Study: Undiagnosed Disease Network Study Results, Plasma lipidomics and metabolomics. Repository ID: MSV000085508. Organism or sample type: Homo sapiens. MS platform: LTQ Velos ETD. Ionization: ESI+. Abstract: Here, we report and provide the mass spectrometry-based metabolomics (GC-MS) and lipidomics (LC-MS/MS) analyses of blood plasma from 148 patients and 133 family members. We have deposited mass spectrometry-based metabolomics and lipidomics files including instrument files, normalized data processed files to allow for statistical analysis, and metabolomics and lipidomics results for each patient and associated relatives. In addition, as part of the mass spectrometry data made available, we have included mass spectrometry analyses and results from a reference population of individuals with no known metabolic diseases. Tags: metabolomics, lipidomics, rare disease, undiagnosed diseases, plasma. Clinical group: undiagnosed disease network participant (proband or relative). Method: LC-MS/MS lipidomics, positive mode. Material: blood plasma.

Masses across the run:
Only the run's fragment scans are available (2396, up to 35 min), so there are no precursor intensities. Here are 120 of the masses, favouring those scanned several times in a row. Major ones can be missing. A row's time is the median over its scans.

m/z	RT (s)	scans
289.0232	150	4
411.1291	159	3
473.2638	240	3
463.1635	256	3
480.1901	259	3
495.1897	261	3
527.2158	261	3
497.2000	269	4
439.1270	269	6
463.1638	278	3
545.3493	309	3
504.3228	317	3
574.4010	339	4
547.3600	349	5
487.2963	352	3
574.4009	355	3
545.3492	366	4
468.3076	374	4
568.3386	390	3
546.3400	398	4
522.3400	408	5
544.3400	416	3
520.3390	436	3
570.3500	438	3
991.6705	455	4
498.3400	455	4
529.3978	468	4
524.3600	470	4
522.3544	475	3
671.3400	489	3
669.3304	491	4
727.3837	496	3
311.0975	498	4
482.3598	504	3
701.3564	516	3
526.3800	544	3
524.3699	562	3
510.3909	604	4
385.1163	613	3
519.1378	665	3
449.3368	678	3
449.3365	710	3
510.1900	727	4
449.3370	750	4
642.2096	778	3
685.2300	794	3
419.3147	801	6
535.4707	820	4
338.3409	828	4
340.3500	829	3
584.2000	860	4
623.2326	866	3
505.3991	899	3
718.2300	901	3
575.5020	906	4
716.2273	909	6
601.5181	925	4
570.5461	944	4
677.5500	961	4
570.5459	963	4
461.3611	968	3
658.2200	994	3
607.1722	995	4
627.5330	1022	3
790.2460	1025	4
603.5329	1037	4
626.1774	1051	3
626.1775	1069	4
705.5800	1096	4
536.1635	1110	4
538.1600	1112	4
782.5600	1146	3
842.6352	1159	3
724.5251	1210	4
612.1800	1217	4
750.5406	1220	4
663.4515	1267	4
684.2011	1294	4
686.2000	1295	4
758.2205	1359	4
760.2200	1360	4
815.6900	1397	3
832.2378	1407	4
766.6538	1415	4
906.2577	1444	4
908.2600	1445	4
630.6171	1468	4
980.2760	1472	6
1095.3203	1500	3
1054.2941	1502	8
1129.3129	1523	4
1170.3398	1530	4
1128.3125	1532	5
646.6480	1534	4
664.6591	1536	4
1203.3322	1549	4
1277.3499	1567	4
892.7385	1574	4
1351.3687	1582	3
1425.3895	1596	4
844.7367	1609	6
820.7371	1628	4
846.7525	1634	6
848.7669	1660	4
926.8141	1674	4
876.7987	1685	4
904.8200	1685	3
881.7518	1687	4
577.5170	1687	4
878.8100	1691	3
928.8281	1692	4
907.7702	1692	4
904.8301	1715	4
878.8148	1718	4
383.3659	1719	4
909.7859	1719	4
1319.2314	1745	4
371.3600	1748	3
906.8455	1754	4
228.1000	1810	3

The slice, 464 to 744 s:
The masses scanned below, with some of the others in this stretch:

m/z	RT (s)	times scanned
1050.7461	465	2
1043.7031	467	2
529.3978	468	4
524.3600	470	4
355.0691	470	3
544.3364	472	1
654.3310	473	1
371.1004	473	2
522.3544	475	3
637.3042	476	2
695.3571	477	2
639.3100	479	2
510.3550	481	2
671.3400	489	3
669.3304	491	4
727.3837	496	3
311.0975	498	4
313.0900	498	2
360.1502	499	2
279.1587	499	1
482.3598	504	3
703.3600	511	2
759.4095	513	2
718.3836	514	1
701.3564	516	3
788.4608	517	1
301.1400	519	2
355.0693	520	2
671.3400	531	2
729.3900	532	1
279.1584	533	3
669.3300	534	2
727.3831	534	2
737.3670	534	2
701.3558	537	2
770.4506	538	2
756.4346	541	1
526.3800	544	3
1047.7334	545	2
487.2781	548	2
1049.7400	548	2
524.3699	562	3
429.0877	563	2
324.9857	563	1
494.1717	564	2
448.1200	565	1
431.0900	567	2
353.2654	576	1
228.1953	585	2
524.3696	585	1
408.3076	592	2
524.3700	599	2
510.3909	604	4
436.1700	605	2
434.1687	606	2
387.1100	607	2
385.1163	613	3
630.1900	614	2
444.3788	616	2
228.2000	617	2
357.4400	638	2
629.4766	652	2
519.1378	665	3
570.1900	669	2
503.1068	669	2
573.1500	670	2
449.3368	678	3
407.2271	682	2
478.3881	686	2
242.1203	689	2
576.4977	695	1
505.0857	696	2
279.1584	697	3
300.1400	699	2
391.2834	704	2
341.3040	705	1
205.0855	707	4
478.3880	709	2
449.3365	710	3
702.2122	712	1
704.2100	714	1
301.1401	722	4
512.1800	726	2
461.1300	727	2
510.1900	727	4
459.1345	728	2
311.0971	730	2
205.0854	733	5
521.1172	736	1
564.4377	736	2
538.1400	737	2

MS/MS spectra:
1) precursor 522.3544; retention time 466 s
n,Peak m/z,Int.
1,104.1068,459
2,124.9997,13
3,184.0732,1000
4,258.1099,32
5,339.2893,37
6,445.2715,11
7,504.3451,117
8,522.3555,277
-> Lipid: LPC 18:1 (C26H52NO7P, [M+H]+).

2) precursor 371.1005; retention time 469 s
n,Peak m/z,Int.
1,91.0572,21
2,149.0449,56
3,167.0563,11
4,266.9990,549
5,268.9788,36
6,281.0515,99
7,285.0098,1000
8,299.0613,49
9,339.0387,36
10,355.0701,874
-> Likely siloxane background ion. This scan alone may not settle the call.

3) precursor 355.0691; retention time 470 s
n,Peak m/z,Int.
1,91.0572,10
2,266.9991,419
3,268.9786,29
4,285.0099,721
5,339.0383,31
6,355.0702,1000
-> Likely siloxane background ion.

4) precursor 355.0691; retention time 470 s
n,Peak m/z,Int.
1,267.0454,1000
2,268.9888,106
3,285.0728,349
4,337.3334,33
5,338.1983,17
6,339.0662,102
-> Likely siloxane background ion. This scan alone may not settle the call.

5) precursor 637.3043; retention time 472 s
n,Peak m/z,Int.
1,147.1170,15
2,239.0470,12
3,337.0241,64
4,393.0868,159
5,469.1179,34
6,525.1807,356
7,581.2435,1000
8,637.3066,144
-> Neutral losses: C4H8 to 581.2435. Tentative composition C33H51O8P2+. Another ion of the same compound would help confirm this.

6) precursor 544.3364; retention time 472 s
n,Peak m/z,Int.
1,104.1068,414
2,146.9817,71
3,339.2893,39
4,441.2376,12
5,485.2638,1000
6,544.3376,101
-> Elutes with scan 1, and together they fit one molecule, C26H52NO7P, as [M+H]+ there and [M+Na]+ here. Neutral losses: C3H9N to 485.2638. A weak lead: LPC 18:1, C26H52NO7P, [M+Na]+. Another ion of the same compound would help confirm this.

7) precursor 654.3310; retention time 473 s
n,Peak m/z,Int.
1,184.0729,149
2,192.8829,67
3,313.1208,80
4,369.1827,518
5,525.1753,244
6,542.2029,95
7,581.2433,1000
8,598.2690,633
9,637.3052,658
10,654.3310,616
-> Neutral losses: NH3 to 637.3052, C4H8 to 598.2690. Tentative composition C33H54NO8P2+. This scan alone may not settle the call.

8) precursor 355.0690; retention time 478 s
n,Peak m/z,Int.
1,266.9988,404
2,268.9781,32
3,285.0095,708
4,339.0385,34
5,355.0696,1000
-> Likely siloxane background ion.

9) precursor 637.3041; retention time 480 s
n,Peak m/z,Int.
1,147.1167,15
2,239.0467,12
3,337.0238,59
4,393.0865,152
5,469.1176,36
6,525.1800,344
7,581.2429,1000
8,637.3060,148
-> Neutral losses: C4H8 to 581.2429. Tentative composition C33H51O8P2+. Another ion of the same compound would help confirm this.

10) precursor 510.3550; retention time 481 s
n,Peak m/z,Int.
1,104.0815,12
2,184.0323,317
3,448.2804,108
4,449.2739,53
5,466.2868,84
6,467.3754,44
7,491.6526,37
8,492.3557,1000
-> Tentative composition C25H53NO7P+. This scan alone may not settle the call. Some main peaks are unassigned, so the spectrum may be mixed.

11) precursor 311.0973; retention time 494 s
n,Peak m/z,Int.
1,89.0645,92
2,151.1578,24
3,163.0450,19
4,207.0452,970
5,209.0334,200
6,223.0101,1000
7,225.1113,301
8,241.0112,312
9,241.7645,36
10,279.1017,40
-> Likely siloxane background ion. This scan alone may not settle the call.

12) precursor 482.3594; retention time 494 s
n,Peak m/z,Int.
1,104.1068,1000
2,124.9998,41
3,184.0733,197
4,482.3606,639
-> Probably LPC O-16:0, C24H52NO6P, as [M+H]+.

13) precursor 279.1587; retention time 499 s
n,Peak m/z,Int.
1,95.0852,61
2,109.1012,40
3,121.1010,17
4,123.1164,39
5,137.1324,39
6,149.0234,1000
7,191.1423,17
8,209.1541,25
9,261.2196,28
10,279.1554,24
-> Tentatively Dibutyl phthalate, CCCCOC(=O)c1ccccc1C(=O)OCCCC or a related isomer (C16H22O4, [M+H]+).

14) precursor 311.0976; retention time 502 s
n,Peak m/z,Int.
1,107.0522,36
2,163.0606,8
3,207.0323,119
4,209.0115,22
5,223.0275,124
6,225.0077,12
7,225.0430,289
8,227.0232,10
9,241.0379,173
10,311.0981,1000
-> Likely siloxane background ion.

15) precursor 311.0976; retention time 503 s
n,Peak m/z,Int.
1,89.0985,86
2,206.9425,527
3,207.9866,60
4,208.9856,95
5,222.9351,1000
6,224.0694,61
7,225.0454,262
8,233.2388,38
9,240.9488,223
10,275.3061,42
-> Likely siloxane background ion. This scan alone may not settle the call.

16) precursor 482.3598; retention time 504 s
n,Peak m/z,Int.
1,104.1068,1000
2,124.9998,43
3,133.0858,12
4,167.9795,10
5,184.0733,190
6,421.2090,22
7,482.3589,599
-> Probably LPC O-16:0, C24H52NO6P, as [M+H]+.

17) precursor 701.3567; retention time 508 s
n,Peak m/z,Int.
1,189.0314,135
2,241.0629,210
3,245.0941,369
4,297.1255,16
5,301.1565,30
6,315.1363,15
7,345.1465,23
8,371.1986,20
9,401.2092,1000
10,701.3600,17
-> Peaks explained: 401.2092 C20H34O6P+, 245.0941 C11H18O4P+. Tentative composition C35H59O10P2+.

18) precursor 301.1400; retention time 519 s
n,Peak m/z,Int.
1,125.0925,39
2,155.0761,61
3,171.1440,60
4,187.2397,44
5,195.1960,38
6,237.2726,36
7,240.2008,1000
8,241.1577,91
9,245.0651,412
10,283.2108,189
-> Composition C16H22NaO4+; not identified further. Another ion of the same compound would help confirm this.

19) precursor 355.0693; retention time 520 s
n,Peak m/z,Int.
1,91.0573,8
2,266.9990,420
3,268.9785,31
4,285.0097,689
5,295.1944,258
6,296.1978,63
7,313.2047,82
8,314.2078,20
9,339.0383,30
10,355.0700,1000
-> Likely siloxane background ion.

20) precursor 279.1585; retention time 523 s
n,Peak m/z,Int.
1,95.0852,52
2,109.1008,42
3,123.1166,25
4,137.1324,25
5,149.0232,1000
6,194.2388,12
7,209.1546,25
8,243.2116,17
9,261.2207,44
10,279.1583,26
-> Fragment formulas: 149.0232 C8H5O3+, 95.0852 C7H11+. Tentatively Dibutyl phthalate, CCCCOC(=O)c1ccccc1C(=O)OCCCC or a related isomer (C16H22O4, [M+H]+). Likely class: Benzene and substituted derivatives.

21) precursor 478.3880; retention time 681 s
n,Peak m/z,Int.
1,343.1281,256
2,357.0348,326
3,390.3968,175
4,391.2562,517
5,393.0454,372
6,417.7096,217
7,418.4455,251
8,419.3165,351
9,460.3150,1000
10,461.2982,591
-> Neutral losses: C3H9N to 419.3165. Tentative composition C29H52NO4+. Some main peaks are unassigned, so the spectrum may be mixed.

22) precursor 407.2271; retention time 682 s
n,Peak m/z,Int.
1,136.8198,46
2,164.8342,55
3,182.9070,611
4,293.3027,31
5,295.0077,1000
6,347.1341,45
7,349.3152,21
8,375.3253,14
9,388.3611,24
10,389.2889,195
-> Composition C20H39O4S2+; not identified further. This scan alone may not settle the call. Some main peaks are unassigned, so the spectrum may be mixed.

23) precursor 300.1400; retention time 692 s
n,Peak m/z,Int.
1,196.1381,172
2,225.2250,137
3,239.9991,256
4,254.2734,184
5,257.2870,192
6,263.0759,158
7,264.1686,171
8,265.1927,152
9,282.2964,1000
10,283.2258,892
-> No confident formula. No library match.

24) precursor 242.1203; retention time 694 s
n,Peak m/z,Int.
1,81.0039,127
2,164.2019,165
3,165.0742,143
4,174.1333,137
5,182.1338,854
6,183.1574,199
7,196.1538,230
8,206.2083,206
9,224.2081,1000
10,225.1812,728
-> Tentative composition C12H20NO2S+. This scan alone may not settle the call. Some main peaks are unassigned, so the spectrum may be mixed.

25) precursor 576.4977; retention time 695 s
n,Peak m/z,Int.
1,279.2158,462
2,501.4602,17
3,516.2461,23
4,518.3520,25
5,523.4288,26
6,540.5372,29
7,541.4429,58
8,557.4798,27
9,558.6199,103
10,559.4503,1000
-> Composition C36H66NO4+; not identified further. This scan alone may not settle the call. Some main peaks are unassigned, so the spectrum may be mixed.

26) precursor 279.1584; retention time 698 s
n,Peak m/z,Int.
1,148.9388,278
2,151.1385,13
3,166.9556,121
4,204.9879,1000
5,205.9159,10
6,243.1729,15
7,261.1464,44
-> Composition C16H23O4+; not identified further. This scan alone may not settle the call. Some main peaks are unassigned, so the spectrum may be mixed.

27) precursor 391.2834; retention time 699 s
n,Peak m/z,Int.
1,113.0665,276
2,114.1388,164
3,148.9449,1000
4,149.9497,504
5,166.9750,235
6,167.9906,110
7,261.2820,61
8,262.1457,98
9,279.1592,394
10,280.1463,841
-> Tentative composition C24H39O4+. This scan alone may not settle the call. Some main peaks are unassigned, so the spectrum may be mixed.

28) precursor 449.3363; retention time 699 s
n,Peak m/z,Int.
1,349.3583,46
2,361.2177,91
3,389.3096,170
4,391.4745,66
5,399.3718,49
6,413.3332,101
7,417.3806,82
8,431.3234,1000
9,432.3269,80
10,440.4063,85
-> Tentative composition C26H45N2O4+.

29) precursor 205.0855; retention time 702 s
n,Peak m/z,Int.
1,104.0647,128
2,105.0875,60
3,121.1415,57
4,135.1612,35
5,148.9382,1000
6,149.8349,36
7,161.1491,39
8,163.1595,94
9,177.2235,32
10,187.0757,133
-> Neutral losses: H2O to 187.0757. Tentative composition C12H13O3+. This scan alone may not settle the call. Some main peaks are unassigned, so the spectrum may be mixed.

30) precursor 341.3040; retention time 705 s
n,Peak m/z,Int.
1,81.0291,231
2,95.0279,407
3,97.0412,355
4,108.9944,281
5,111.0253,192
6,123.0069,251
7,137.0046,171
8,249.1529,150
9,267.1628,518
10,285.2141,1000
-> Tentative composition C21H41O3+. This scan alone may not settle the call. Some main peaks are unassigned, so the spectrum may be mixed.

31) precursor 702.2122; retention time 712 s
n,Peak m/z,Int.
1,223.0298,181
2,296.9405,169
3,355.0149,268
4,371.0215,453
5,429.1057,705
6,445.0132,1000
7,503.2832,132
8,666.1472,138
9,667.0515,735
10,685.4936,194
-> Likely siloxane background ion. This scan alone may not settle the call.

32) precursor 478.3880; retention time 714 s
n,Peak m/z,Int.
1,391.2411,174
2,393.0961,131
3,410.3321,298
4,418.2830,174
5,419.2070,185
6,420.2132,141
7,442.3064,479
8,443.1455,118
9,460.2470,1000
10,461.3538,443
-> Tentative composition C29H52NO4+. This scan alone may not settle the call. Some main peaks are unassigned, so the spectrum may be mixed.

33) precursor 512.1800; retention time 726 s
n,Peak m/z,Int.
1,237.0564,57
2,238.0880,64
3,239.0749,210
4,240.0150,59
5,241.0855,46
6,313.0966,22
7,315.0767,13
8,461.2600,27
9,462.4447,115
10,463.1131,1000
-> Tentative formulas, best first: C20H36NO10P2+ 0.11. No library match.

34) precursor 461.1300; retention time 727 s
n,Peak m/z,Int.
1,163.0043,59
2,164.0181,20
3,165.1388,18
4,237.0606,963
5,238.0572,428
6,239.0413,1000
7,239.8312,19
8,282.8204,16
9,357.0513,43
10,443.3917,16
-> Tentative formulas, best first: C23H22N2NaO7+ 0.11. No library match.

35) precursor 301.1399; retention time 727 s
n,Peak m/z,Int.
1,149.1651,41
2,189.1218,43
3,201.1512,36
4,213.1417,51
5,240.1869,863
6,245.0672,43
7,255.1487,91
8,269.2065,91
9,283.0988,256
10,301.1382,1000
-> Composition C16H22NaO4+; not identified further. This scan alone may not settle the call.

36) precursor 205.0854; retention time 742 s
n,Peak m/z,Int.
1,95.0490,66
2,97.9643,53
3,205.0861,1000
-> Tentative composition C12H13O3+. This scan alone may not settle the call.
Ranked candidates for C12H12O3 [M+H]+: 0.09 2-hydroxy-5-propan-2-ylindene-1,3-dione, CC(C)c1ccc2c(c1)C(=O)C(O)C2=O; 0.04 6-acetyl-2,3,5,8-tetrahydronaphthalene-1,4-dione, CC(=O)C1=CCC2=C(C1)C(=O)CCC2=O; 0.03 2,6-dimethyl-1-oxo-2,3-dihydroindene-4-carboxylic acid, Cc1cc(C(=O)O)c2c(c1)C(=O)C(C)C2; 0.84 none of these

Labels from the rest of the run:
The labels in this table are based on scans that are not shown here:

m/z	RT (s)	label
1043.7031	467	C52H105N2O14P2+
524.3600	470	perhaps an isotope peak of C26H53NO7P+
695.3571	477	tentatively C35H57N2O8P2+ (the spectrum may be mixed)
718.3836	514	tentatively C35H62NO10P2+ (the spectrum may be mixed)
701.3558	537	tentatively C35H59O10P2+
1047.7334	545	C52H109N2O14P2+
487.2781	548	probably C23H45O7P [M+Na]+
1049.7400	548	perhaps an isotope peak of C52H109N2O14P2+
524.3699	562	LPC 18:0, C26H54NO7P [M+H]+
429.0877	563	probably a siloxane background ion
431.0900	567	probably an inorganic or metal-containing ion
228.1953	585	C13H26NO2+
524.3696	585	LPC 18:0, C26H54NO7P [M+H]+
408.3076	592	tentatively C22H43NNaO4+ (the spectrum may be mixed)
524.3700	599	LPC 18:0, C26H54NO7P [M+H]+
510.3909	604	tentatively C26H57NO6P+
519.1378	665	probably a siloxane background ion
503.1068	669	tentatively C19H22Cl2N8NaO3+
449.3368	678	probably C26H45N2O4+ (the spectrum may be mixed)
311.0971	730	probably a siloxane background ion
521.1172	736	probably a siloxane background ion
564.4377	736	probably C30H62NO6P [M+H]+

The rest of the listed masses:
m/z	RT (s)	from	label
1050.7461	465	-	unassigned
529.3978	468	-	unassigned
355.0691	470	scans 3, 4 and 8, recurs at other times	probably a siloxane background ion (perhaps background, or a peak's tail)
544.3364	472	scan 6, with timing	probably [M+Na]+ of the molecule that gives 522.3544 (LPC 18:1)
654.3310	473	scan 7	tentatively C33H54NO8P2+
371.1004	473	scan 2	probably a siloxane background ion
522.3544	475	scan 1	LPC 18:1, C26H52NO7P [M+H]+
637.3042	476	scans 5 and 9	tentatively C33H51O8P2+
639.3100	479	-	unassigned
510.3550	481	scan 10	tentatively C25H53NO7P+ (the spectrum may be mixed)
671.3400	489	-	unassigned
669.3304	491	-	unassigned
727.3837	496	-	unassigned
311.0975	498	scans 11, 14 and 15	probably a siloxane background ion
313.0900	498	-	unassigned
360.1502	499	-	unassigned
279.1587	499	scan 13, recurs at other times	tentatively Dibutyl phthalate or an isomer, C16H22O4 [M+H]+, usually a lab contaminant (perhaps background, or a peak's tail)
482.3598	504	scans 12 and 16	likely LPC O-16:0, C24H52NO6P [M+H]+
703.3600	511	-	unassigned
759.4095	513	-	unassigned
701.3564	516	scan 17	tentatively C35H59O10P2+
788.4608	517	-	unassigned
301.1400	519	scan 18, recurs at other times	probably C16H22NaO4+ (perhaps background, or a peak's tail)
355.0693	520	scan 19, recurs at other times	probably a siloxane background ion (perhaps background, or a peak's tail)
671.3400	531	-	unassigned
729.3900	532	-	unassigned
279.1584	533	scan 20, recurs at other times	tentatively Dibutyl phthalate or an isomer, C16H22O4 [M+H]+, usually a lab contaminant (perhaps background, or a peak's tail)
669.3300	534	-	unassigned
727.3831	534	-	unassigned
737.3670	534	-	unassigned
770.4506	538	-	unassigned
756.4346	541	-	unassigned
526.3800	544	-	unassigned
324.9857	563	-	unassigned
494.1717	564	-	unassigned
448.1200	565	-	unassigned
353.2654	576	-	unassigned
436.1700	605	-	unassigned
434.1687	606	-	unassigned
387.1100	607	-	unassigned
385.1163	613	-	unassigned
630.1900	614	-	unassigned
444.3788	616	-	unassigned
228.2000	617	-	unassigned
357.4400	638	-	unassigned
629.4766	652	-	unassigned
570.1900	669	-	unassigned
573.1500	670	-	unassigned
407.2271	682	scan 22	probably C20H39O4S2+ (the spectrum may be mixed)
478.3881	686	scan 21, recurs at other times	tentatively C29H52NO4+ (the spectrum may be mixed) (perhaps background, or a peak's tail)
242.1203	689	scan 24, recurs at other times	tentatively C12H20NO2S+ (the spectrum may be mixed) (perhaps background, or a peak's tail)
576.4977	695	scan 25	probably C36H66NO4+ (the spectrum may be mixed)
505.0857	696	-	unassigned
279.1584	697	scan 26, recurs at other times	probably C16H23O4+ (the spectrum may be mixed) (perhaps background, or a peak's tail)
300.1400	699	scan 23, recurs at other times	unassigned (perhaps background, or a peak's tail)
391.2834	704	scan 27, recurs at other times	tentatively C24H39O4+ (the spectrum may be mixed) (perhaps background, or a peak's tail)
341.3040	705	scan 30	tentatively C21H41O3+ (the spectrum may be mixed)
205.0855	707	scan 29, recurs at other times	tentatively C12H13O3+ (the spectrum may be mixed) (perhaps background, or a peak's tail)
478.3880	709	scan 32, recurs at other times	tentatively C29H52NO4+ (the spectrum may be mixed) (perhaps background, or a peak's tail)
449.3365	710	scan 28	tentatively C26H45N2O4+
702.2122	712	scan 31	probably a siloxane background ion
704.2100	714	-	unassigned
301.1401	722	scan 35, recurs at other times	probably C16H22NaO4+ (perhaps background, or a peak's tail)
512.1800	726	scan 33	unassigned
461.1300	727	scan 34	unassigned
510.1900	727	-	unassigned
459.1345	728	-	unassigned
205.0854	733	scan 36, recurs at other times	tentatively C12H13O3+ (perhaps background, or a peak's tail)
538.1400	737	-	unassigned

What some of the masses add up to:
- At 475 s, 2 masses probably come from one molecule, LPC 18:1 (C26H52NO7P): 522.3544 [M+H]+ and 544.3364 [M+Na]+.